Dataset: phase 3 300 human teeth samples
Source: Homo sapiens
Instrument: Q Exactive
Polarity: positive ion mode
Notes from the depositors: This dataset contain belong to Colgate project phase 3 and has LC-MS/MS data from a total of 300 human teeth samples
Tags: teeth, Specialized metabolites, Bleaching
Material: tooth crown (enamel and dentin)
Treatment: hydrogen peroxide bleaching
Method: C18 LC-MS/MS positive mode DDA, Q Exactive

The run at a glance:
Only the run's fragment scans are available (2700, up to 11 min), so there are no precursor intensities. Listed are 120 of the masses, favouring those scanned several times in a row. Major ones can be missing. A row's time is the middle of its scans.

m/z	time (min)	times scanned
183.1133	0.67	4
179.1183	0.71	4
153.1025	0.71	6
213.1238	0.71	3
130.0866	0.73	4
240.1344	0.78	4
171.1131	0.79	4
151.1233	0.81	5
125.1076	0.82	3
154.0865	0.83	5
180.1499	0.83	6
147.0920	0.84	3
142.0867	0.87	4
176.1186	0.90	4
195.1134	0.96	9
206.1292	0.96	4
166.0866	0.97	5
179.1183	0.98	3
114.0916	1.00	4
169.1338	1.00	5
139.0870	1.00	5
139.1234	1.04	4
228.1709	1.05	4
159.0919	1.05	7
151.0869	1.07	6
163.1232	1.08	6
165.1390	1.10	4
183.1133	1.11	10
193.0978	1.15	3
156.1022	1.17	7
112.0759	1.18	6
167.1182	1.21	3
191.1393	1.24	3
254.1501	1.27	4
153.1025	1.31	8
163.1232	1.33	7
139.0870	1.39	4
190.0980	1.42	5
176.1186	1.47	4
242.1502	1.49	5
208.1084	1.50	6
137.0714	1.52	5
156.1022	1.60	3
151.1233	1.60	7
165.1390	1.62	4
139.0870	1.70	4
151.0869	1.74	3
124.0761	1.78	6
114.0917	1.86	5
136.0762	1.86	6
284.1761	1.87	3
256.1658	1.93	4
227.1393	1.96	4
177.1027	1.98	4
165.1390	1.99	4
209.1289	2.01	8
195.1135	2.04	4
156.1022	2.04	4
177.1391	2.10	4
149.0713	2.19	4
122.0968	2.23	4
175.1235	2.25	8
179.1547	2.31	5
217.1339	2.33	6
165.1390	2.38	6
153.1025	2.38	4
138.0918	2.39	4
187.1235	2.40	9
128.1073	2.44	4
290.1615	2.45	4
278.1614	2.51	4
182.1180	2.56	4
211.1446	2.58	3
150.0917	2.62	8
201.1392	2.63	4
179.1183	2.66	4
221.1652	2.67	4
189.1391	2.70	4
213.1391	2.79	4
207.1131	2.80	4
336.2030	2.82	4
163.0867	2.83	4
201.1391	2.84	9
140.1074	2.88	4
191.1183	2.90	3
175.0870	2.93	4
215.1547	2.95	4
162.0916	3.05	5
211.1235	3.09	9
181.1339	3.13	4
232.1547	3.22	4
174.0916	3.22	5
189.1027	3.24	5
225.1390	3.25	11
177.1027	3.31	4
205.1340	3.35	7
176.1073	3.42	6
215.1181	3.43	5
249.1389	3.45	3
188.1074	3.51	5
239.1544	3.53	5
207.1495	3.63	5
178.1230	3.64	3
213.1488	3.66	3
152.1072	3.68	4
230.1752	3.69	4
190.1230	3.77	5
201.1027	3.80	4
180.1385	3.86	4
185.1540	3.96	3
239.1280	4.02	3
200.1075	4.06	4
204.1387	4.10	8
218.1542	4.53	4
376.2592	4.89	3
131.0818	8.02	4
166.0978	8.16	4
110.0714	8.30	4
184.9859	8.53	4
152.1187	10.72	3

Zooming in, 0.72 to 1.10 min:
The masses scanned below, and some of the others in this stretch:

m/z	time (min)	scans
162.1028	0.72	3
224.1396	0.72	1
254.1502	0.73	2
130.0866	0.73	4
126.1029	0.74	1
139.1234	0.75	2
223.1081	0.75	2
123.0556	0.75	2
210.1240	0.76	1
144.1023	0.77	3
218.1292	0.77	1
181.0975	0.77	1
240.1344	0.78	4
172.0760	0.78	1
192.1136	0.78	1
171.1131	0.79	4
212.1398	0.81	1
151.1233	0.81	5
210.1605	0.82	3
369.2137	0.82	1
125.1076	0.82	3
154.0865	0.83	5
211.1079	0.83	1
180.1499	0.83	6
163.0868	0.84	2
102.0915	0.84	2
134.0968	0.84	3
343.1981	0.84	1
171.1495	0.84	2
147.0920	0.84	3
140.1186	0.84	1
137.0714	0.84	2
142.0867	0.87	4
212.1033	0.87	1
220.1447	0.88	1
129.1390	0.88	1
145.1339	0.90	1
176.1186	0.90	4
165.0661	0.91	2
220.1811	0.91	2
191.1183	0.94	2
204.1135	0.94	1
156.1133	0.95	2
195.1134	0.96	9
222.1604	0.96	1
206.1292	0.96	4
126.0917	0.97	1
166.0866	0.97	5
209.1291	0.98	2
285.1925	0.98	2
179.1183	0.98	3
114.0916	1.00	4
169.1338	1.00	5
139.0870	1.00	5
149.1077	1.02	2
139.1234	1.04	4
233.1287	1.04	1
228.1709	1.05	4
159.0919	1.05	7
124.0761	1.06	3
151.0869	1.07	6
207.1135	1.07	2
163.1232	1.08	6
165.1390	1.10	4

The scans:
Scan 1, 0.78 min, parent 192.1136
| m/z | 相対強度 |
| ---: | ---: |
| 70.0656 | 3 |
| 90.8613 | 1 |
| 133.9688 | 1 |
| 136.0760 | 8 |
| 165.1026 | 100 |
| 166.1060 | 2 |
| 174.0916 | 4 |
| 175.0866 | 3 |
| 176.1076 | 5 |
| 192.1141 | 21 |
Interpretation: The ion is C10H14N3O+.
Assigned peaks:
  136.0760 C8H10NO+ (loss of C2H4N2)
  165.1026 C9H13N2O+ (loss of HCN)
  192.1141 precursor

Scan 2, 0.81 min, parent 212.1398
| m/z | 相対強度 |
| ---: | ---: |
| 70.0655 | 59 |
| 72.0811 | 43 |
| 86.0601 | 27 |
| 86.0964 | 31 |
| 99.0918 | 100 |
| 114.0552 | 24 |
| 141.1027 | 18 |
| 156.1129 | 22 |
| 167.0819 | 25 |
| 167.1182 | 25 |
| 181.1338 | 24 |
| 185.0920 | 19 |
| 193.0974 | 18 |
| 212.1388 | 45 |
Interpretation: The ion is C10H18N3O2+.
Assigned peaks:
  70.0655 C4H8N+
  72.0811 C4H10N+
  86.0601 C4H8NO+
  86.0964 C5H12N+
  99.0918 C5H11N2+
  114.0552 C5H8NO2+ (loss of C5H10N2)
  141.1027 C7H13N2O+ (loss of C3H5NO)
  156.1129 C7H14N3O+ (loss of C3H4O)
  167.0819 C8H11N2O2+ (loss of C2H7N)
  167.1182 C9H15N2O+ (loss of CH3NO)
  212.1388 precursor

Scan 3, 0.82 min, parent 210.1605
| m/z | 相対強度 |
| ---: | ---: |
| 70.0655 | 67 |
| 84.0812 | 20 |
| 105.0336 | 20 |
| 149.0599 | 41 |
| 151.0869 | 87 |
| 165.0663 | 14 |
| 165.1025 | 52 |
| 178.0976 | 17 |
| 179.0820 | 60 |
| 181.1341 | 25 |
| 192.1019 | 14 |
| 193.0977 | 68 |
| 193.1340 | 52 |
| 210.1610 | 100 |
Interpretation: Best ion formula, uncertain: C11H20N3O+. A better scan would help confirm this.
Assigned peaks:
  70.0655 C4H8N+
  84.0812 C5H10N+
  105.0336 C7H5O+
  151.0869 C8H11N2O+ (loss of C3H9N)
  165.1025 C9H13N2O+ (loss of C2H7N)
  181.1341 C10H17N2O+ (loss of CH3N)
  193.1340 C11H17N2O+ (loss of NH3)
  210.1610 precursor

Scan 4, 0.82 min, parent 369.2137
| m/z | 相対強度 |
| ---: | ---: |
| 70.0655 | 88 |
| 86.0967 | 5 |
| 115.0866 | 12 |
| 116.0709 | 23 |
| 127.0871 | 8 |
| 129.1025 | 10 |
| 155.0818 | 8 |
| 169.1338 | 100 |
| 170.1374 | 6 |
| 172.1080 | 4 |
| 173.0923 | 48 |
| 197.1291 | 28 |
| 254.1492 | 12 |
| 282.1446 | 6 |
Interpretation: [M+H]+ of C17H28N4O5; probably Pro-Val-Gly-Pro, CC(C)C(NC(=O)C1CCCN1)C(=O)NCC(=O)N1CCCC1C(=O)O or a near isomer.
Assigned peaks:
  70.0655 C4H8N+
  86.0967 C5H12N+
  115.0866 C5H11N2O+
  116.0709 C5H10NO2+
  127.0871 C6H11N2O+
  129.1025 C6H13N2O+
  155.0818 C7H11N2O2+
  169.1338 C9H17N2O+
  172.1080 C7H14N3O2+
  173.0923 C7H13N2O3+
  197.1291 C10H17N2O2+
  282.1446 C13H20N3O4+ (loss of C4H9NO)

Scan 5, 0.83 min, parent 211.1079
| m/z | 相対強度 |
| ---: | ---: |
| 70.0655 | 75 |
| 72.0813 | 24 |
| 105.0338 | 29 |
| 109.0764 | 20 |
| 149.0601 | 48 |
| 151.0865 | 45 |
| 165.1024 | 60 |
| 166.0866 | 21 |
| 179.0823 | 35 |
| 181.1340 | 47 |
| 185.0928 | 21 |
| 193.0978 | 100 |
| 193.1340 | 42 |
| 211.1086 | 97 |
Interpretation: Ion C10H15N2O3+, likely [M+H]+ of C10H14N2O3; structure open.
Assigned peaks:
  70.0655 C4H8N+
  72.0813 C4H10N+
  105.0338 C7H5O+
  109.0764 C6H9N2+
  149.0601 C9H9O2+ (loss of CH6N2O)
  151.0865 C8H11N2O+ (loss of C2H4O2)
  165.1024 C9H13N2O+ (loss of CH2O2)
  166.0866 C9H12NO2+ (loss of CH3NO)
  179.0823 C9H11N2O2+ (loss of CH4O)
  185.0928 C8H13N2O3+ (loss of C2H2)
  193.0978 C10H13N2O2+ (loss of H2O)
  211.1086 precursor

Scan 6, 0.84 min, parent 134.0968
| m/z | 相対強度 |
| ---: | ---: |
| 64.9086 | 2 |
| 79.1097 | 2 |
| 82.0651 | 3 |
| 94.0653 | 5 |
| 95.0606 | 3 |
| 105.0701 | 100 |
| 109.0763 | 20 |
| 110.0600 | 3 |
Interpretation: The ion is C9H12N+. May be an in-source fragment.
Assigned peaks:
  94.0653 C6H8N+ (loss of C3H4)
  105.0701 C8H9+ (loss of CH3N)

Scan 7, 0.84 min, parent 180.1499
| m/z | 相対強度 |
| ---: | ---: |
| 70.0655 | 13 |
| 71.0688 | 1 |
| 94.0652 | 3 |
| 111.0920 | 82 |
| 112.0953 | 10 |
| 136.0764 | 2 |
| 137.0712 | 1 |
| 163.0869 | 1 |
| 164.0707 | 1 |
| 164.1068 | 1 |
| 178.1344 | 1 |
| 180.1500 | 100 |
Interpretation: The ion is C10H18N3+.
Assigned peaks:
  70.0655 C4H8N+
  94.0652 C6H8N+ (loss of C4H10N2)
  111.0920 C6H11N2+ (loss of C4H7N)
  180.1500 precursor

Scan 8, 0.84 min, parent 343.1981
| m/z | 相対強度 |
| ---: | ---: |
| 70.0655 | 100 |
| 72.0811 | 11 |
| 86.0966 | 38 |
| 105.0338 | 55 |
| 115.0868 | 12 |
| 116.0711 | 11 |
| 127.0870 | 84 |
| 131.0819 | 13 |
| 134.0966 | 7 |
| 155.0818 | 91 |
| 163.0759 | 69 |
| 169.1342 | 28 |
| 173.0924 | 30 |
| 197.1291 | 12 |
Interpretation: Ion C15H27N4O5+, likely [M+H]+ of C15H26N4O5; structure open.
Assigned peaks:
  70.0655 C4H8N+
  72.0811 C4H10N+
  86.0966 C5H12N+
  105.0338 C7H5O+
  115.0868 C5H11N2O+
  116.0711 C5H10NO2+
  127.0870 C6H11N2O+
  131.0819 C5H11N2O2+
  134.0966 C9H12N+
  155.0818 C7H11N2O2+
  163.0759 C10H11O2+
  169.1342 C9H17N2O+
  173.0924 C7H13N2O3+
  197.1291 C10H17N2O2+

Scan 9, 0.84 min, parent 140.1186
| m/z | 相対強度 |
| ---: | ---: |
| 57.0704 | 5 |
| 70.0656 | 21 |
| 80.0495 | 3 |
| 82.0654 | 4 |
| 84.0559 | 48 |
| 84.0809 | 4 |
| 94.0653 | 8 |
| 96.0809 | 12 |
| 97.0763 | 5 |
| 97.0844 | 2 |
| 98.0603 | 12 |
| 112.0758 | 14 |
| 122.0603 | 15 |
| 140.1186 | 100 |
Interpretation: Ion C7H14N3+, likely [M+H]+ of C7H13N3; structure open.
Assigned peaks:
  57.0704 C4H9+ (loss of C3H5N3)
  70.0656 C4H8N+ (loss of C3H6N2)
  80.0495 C5H6N+ (loss of C2H8N2)
  82.0654 C5H8N+ (loss of C2H6N2)
  84.0559 C3H6N3+ (loss of C4H8)
  84.0809 C5H10N+ (loss of C2H4N2)
  94.0653 C6H8N+ (loss of CH6N2)
  96.0809 C6H10N+ (loss of CH4N2)
  97.0763 C5H9N2+ (loss of C2H5N)
  140.1186 precursor

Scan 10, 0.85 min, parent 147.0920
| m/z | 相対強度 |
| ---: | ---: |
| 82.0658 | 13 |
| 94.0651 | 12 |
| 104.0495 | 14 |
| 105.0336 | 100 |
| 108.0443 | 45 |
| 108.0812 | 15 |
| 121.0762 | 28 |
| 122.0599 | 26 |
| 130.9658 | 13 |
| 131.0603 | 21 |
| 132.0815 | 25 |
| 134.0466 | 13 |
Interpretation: Best ion formula, uncertain: C9H11N2+. Much of the strong signal is not assigned to this ion.

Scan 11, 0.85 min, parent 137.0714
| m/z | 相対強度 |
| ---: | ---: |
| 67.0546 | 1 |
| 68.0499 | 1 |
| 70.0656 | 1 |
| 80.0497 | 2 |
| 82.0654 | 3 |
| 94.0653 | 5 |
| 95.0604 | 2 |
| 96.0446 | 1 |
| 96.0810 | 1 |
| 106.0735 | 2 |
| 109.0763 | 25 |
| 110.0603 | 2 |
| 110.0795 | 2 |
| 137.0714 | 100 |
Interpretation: The ion is C7H9N2O+.
Assigned peaks:
  80.0497 C5H6N+ (loss of C2H3NO)
  82.0654 C5H8N+ (loss of C2HNO)
  94.0653 C6H8N+ (loss of HNCO)
  95.0604 C5H7N2+ (loss of C2H2O)
  109.0763 C6H9N2+ (loss of CO)
  110.0603 C6H8NO+ (loss of HCN)
  137.0714 precursor

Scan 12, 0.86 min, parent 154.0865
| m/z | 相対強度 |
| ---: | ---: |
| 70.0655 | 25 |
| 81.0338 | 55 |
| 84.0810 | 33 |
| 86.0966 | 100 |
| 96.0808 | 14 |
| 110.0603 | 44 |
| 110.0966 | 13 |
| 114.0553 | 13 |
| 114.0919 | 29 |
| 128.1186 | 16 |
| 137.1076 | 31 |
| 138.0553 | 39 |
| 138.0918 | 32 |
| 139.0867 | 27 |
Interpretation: The ion is C8H12NO2+.
Assigned peaks:
  70.0655 C4H8N+ (loss of C4H4O2)
  81.0338 C5H5O+ (loss of C3H7NO)
  84.0810 C5H10N+ (loss of C3H2O2)
  96.0808 C6H10N+ (loss of C2H2O2)
  110.0603 C6H8NO+ (loss of C2H4O)
  110.0966 C7H12N+ (loss of CO2)
  114.0553 C5H8NO2+ (loss of C3H4)
  138.0553 C7H8NO2+ (loss of CH4)

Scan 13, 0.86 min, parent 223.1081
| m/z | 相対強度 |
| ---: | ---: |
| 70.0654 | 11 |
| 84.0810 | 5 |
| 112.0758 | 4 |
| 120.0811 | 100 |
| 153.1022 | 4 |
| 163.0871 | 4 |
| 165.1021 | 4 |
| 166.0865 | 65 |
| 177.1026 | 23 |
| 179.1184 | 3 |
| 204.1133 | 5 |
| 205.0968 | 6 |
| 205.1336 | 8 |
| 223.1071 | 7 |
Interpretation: Tentative: Glycyl-L-phenylalanine (C11H14N2O3, [M+H]+), NCC(=O)NC(Cc1ccccc1)C(=O)O, or a close isomer.
Assigned peaks:
  120.0811 C8H10N+
  166.0865 C9H12NO2+ (loss of C2H3NO)
  177.1026 C10H13N2O+ (loss of CH2O2)
  205.0968 C11H13N2O2+ (loss of H2O)
  223.1071 precursor

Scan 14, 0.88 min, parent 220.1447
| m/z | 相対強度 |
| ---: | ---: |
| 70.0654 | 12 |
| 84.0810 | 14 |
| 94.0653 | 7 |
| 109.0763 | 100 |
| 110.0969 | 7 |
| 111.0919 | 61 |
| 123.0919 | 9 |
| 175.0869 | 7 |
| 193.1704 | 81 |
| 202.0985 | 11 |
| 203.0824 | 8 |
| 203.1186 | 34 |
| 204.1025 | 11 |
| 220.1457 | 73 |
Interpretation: Ion C12H18N3O+, likely [M+H]+ of C12H17N3O; structure open.
Assigned peaks:
  70.0654 C4H8N+
  84.0810 C5H10N+
  94.0653 C6H8N+
  109.0763 C6H9N2+
  110.0969 C7H12N+
  111.0919 C6H11N2+
  123.0919 C7H11N2+ (loss of C5H7NO)
  175.0869 C10H11N2O+ (loss of C2H7N)
  203.1186 C12H15N2O+ (loss of NH3)
  220.1457 precursor

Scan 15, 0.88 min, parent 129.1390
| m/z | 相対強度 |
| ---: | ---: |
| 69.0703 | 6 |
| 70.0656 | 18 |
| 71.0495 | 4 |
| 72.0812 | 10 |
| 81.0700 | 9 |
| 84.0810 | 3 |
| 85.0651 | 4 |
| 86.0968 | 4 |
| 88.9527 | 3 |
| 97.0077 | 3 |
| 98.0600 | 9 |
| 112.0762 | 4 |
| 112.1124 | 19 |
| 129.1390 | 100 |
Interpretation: Ion C7H17N2+, likely [M+H]+ of C7H16N2; structure open.
Assigned peaks:
  69.0703 C5H9+ (loss of C2H8N2)
  70.0656 C4H8N+ (loss of C3H9N)
  72.0812 C4H10N+ (loss of C3H7N)
  84.0810 C5H10N+ (loss of C2H7N)
  86.0968 C5H12N+ (loss of C2H5N)
  112.1124 C7H14N+ (loss of NH3)
  129.1390 precursor

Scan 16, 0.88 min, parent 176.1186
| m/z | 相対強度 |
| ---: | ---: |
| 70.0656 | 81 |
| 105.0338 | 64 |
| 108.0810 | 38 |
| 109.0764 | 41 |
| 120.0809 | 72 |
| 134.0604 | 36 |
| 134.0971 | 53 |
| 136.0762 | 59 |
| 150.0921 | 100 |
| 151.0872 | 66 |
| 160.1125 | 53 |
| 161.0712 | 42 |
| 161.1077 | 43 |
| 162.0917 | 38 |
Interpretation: The ion is C10H14N3+. A better scan would help confirm this.

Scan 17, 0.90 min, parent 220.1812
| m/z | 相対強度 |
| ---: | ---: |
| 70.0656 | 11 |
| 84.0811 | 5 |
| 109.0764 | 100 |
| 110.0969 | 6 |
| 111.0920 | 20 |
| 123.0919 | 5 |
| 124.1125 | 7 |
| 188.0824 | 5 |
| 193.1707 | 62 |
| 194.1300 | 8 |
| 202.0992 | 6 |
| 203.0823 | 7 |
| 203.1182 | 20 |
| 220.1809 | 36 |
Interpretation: Best ion formula, uncertain: C13H22N3+.
Assigned peaks:
  70.0656 C4H8N+
  84.0811 C5H10N+
  109.0764 C6H9N2+
  110.0969 C7H12N+
  111.0920 C6H11N2+
  123.0919 C7H11N2+ (loss of C6H11N)
  124.1125 C8H14N+ (loss of C5H8N2)
  193.1707 C12H21N2+ (loss of HCN)
  220.1809 precursor

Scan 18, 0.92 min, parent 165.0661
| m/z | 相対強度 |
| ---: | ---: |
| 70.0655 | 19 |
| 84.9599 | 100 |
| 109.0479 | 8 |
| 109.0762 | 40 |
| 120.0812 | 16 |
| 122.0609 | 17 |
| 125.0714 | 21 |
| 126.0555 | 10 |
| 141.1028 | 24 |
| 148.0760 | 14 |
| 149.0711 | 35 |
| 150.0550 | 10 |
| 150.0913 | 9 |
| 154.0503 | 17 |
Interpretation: The ion is C8H9N2O2+. A better scan would help confirm this. Much of the strong signal is not assigned to this ion.

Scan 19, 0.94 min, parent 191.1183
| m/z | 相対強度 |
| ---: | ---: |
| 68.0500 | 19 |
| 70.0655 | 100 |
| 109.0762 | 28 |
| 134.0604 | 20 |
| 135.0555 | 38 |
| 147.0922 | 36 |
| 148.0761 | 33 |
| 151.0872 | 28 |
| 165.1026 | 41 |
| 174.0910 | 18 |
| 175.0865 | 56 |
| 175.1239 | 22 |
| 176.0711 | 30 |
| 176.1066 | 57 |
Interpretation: Best ion formula, uncertain: C11H15N2O+.
Assigned peaks:
  68.0500 C4H6N+
  70.0655 C4H8N+
  109.0762 C6H9N2+ (loss of C5H6O)
  134.0604 C8H8NO+ (loss of C3H7N)
  135.0555 C7H7N2O+ (loss of C4H8)
  147.0922 C9H11N2+ (loss of C2H4O)
  148.0761 C9H10NO+ (loss of C2H5N)
  151.0872 C8H11N2O+ (loss of C3H4)
  165.1026 C9H13N2O+ (loss of C2H2)
  174.0910 C11H12NO+ (loss of NH3)
  175.0865 C10H11N2O+ (loss of CH4)

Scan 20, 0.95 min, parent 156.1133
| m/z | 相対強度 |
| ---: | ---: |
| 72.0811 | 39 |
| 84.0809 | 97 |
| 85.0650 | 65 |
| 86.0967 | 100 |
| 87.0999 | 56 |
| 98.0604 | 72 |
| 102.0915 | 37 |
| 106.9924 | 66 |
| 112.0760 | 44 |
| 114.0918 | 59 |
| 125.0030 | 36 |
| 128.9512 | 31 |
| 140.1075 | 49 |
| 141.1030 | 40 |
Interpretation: Ion C7H14N3O+, likely [M+H]+ of C7H13N3O; structure open. A better scan would help confirm this.
Assigned peaks:
  72.0811 C4H10N+ (loss of C3H4N2O)
  84.0809 C5H10N+ (loss of C2H4N2O)
  85.0650 C5H9O+ (loss of C2H5N3)
  86.0967 C5H12N+ (loss of C2H2N2O)
  98.0604 C5H8NO+ (loss of C2H6N2)
  102.0915 C5H12NO+ (loss of C2H2N2)
  112.0760 C6H10NO+ (loss of CH4N2)
  114.0918 C6H12NO+ (loss of CH2N2)

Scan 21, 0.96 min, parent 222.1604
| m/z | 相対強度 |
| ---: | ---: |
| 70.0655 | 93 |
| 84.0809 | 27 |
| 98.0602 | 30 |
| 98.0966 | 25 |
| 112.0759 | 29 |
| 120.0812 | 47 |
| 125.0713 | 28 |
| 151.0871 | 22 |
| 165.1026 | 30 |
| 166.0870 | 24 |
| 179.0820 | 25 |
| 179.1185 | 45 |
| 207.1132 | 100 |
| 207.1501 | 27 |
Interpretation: Best ion formula, uncertain: C12H20N3O+. A better scan would help confirm this.
Assigned peaks:
  70.0655 C4H8N+
  84.0809 C5H10N+
  98.0602 C5H8NO+
  98.0966 C6H12N+
  112.0759 C6H10NO+
  120.0812 C8H10N+
  125.0713 C6H9N2O+ (loss of C6H11N)
  151.0871 C8H11N2O+ (loss of C4H9N)
  165.1026 C9H13N2O+ (loss of C3H7N)
  179.1185 C10H15N2O+ (loss of C2H5N)

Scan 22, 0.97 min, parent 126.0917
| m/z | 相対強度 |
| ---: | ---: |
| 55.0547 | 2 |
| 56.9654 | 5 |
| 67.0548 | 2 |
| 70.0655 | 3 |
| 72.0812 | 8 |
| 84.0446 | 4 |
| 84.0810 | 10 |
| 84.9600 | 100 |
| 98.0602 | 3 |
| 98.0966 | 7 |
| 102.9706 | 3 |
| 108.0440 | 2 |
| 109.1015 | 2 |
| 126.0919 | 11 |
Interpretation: Best ion formula, uncertain: C7H12NO+. This ion alone may not settle the call. Much of the strong signal is not assigned to this ion.

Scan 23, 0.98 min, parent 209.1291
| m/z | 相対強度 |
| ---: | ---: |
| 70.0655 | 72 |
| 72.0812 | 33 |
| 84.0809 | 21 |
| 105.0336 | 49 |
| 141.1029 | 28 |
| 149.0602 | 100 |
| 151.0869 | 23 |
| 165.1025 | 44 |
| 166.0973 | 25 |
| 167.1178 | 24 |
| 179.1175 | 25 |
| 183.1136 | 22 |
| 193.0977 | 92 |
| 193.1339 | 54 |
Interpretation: Best ion formula, uncertain: C11H17N2O2+. A better scan would help confirm this.
Assigned peaks:
  70.0655 C4H8N+
  72.0812 C4H10N+
  84.0809 C5H10N+
  105.0336 C7H5O+
  141.1029 C7H13N2O+ (loss of C4H4O)
  149.0602 C9H9O2+ (loss of C2H8N2)
  151.0869 C8H11N2O+ (loss of C3H6O)
  165.1025 C9H13N2O+ (loss of C2H4O)
  167.1178 C9H15N2O+ (loss of C2H2O)
  179.1175 C10H15N2O+ (loss of CH2O)
  183.1136 C9H15N2O2+ (loss of C2H2)
  193.0977 C10H13N2O2+ (loss of CH4)

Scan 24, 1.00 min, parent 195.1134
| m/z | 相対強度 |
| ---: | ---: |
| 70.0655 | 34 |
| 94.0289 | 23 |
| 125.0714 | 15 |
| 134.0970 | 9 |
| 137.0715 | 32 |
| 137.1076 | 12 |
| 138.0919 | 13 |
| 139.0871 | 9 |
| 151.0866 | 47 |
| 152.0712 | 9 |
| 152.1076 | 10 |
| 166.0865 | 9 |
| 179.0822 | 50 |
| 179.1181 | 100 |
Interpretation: Ion C10H15N2O2+, likely [M+H]+ of C10H14N2O2; structure open. A better scan would help confirm this.
Assigned peaks:
  70.0655 C4H8N+
  94.0289 C5H4NO+
  125.0714 C6H9N2O+ (loss of C4H6O)
  134.0970 C9H12N+ (loss of CH3NO2)
  137.0715 C7H9N2O+ (loss of C3H6O)
  137.1076 C8H13N2+ (loss of C2H2O2)
  138.0919 C8H12NO+ (loss of C2H3NO)
  139.0871 C7H11N2O+ (loss of C3H4O)
  151.0866 C8H11N2O+ (loss of C2H4O)
  152.0712 C8H10NO2+ (loss of C2H5N)
  152.1076 C9H14NO+ (loss of HNCO)
  166.0865 C9H12NO2+ (loss of CH3N)
  179.0822 C9H11N2O2+ (loss of CH4)

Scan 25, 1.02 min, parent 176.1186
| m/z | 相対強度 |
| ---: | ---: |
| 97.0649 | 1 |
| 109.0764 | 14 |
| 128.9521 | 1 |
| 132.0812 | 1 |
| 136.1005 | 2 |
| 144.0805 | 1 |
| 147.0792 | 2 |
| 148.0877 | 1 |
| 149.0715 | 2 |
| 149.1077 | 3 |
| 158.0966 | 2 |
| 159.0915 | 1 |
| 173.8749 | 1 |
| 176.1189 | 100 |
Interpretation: Best ion formula, uncertain: C10H14N3+.
Assigned peaks:
  109.0764 C6H9N2+ (loss of C4H5N)
  132.0812 C9H10N+ (loss of CH4N2)
  136.1005 C8H12N2+•
  147.0792 C8H9N3+•
  148.0877 C8H10N3+ (loss of C2H4)
  149.1077 C9H13N2+ (loss of HCN)
  159.0915 C10H11N2+ (loss of NH3)
  176.1189 precursor

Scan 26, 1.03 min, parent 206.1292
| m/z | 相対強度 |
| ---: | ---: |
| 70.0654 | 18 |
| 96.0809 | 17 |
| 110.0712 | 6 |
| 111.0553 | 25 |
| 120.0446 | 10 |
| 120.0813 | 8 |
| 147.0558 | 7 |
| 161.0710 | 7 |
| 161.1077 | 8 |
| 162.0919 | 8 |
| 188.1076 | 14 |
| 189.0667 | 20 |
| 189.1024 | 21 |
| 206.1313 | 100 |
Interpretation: Precursor loses NH3 to 189.1024, CH3NO to 161.1077, C2H7N to 161.0710, C3H9N to 147.0558. Low-mass fragments fit 161.1077 C10H13N2+, 161.0710 C9H9N2O+, 120.0813 C8H10N+, 111.0553 C5H7N2O+, 110.0712 C5H8N3+, 96.0809 C6H10N+, 70.0654 C4H8N+. Possible markers: 120.0813 (phenylalanine immonium), 110.0712 (histidine immonium), 70.0654 (proline immonium). No confident formula. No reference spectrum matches.

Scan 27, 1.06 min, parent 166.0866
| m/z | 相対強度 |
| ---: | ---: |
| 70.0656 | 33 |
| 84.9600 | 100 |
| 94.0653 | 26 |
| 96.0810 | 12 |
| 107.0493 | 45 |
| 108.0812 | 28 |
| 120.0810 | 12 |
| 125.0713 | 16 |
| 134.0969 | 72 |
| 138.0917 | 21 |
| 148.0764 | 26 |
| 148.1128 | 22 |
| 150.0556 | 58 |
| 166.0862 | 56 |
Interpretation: The ion is C9H12NO2+.
Assigned peaks:
  70.0656 C4H8N+ (loss of C5H4O2)
  94.0653 C6H8N+ (loss of C3H4O2)
  96.0810 C6H10N+ (loss of C3H2O2)
  107.0493 C7H7O+ (loss of C2H5NO)
  108.0812 C7H10N+ (loss of C2H2O2)
  120.0810 C8H10N+ (loss of CH2O2)
  138.0917 C8H12NO+ (loss of CO)
  148.0764 C9H10NO+ (loss of H2O)
  150.0556 C8H8NO2+ (loss of CH4)
  166.0862 precursor

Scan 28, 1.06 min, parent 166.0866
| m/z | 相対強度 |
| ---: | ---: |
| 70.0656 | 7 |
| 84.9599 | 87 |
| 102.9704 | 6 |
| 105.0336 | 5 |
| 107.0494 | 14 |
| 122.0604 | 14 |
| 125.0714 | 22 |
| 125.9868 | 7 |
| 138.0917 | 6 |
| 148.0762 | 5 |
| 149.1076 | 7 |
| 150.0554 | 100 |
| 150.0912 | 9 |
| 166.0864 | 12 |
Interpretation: Ion C9H12NO2+, likely [M+H]+ of C9H11NO2; structure open.
Assigned peaks:
  70.0656 C4H8N+ (loss of C5H4O2)
  105.0336 C7H5O+ (loss of C2H7NO)
  107.0494 C7H7O+ (loss of C2H5NO)
  122.0604 C7H8NO+ (loss of C2H4O)
  138.0917 C8H12NO+ (loss of CO)
  148.0762 C9H10NO+ (loss of H2O)
  150.0554 C8H8NO2+ (loss of CH4)
  166.0864 precursor

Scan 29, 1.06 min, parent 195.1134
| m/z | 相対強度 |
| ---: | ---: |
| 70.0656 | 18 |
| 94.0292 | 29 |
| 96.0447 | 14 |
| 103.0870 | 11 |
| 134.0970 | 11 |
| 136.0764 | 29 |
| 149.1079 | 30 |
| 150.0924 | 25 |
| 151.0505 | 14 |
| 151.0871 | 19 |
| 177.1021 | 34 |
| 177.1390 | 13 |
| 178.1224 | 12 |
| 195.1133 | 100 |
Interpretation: The ion is C10H15N2O2+.
Assigned peaks:
  70.0656 C4H8N+
  94.0292 C5H4NO+
  96.0447 C5H6NO+ (loss of C5H9NO)
  103.0870 C4H11N2O+ (loss of C6H4O)
  134.0970 C9H12N+ (loss of CH3NO2)
  136.0764 C8H10NO+ (loss of C2H5NO)
  149.1079 C9H13N2+ (loss of CH2O2)
  150.0924 C9H12NO+ (loss of CH3NO)
  151.0505 C7H7N2O2+ (loss of C3H8)
  151.0871 C8H11N2O+ (loss of C2H4O)
  177.1021 C10H13N2O+ (loss of H2O)
  195.1133 precursor

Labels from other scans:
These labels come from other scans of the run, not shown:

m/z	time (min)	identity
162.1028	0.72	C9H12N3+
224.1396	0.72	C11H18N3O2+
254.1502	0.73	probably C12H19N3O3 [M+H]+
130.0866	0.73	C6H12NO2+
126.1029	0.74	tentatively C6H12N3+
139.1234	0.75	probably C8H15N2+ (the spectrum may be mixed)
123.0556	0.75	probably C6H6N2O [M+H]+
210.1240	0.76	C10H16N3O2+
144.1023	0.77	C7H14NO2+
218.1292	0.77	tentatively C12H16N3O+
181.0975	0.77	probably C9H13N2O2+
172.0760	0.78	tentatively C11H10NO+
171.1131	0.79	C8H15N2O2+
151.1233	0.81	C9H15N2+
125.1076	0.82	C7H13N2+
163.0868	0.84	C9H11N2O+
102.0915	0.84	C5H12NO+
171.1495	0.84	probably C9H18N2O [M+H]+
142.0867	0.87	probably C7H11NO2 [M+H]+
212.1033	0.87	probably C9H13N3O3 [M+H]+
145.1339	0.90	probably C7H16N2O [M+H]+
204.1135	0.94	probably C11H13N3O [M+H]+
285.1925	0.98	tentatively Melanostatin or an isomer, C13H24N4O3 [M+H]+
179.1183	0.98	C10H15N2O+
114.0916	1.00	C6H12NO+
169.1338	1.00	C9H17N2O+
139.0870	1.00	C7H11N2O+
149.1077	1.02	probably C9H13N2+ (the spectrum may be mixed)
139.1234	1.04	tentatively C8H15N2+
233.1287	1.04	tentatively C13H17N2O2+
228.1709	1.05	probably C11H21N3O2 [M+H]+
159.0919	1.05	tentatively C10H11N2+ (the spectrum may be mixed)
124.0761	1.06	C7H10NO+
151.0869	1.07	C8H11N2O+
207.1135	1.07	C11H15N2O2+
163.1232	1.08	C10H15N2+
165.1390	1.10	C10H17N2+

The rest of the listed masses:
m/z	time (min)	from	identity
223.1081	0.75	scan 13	tentatively Glycyl-L-phenylalanine or an isomer, C11H14N2O3 [M+H]+
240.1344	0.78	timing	probably [M+NH4]+ of the molecule that gives 223.1081 (tentatively Glycyl-L-phenylalanine or an isomer)
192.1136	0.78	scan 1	C10H14N3O+
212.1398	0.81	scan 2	C10H18N3O2+
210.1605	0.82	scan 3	tentatively C11H20N3O+
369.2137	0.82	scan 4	likely Pro-Val-Gly-Pro or an isomer, C17H28N4O5 [M+H]+
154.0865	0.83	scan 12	C8H12NO2+
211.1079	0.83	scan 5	probably C10H14N2O3 [M+H]+
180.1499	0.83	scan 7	C10H18N3+
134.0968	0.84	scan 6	C9H12N+
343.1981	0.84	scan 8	probably C15H26N4O5 [M+H]+
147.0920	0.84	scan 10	tentatively C9H11N2+ (the spectrum may be mixed)
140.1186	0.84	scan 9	probably C7H13N3 [M+H]+
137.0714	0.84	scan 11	C7H9N2O+
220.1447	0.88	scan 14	probably C12H17N3O [M+H]+
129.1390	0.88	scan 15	probably C7H16N2 [M+H]+
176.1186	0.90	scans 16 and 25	probably C10H14N3+
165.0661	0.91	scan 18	probably C8H9N2O2+ (the spectrum may be mixed)
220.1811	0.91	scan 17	tentatively C13H22N3+
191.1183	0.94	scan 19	tentatively C11H15N2O+
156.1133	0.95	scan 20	probably C7H13N3O [M+H]+
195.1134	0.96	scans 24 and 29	probably C10H14N2O2 [M+H]+
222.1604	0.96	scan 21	tentatively C12H20N3O+
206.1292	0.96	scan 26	unknown
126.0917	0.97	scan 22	tentatively C7H12NO+ (the spectrum may be mixed)
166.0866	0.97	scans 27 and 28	probably C9H11NO2 [M+H]+
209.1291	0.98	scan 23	tentatively C11H17N2O2+

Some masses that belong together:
- At 0.75 min, 2 masses probably come from one molecule, tentatively Glycyl-L-phenylalanine or an isomer (C11H14N2O3): 223.1081 [M+H]+ and 240.1344 [M+NH4]+.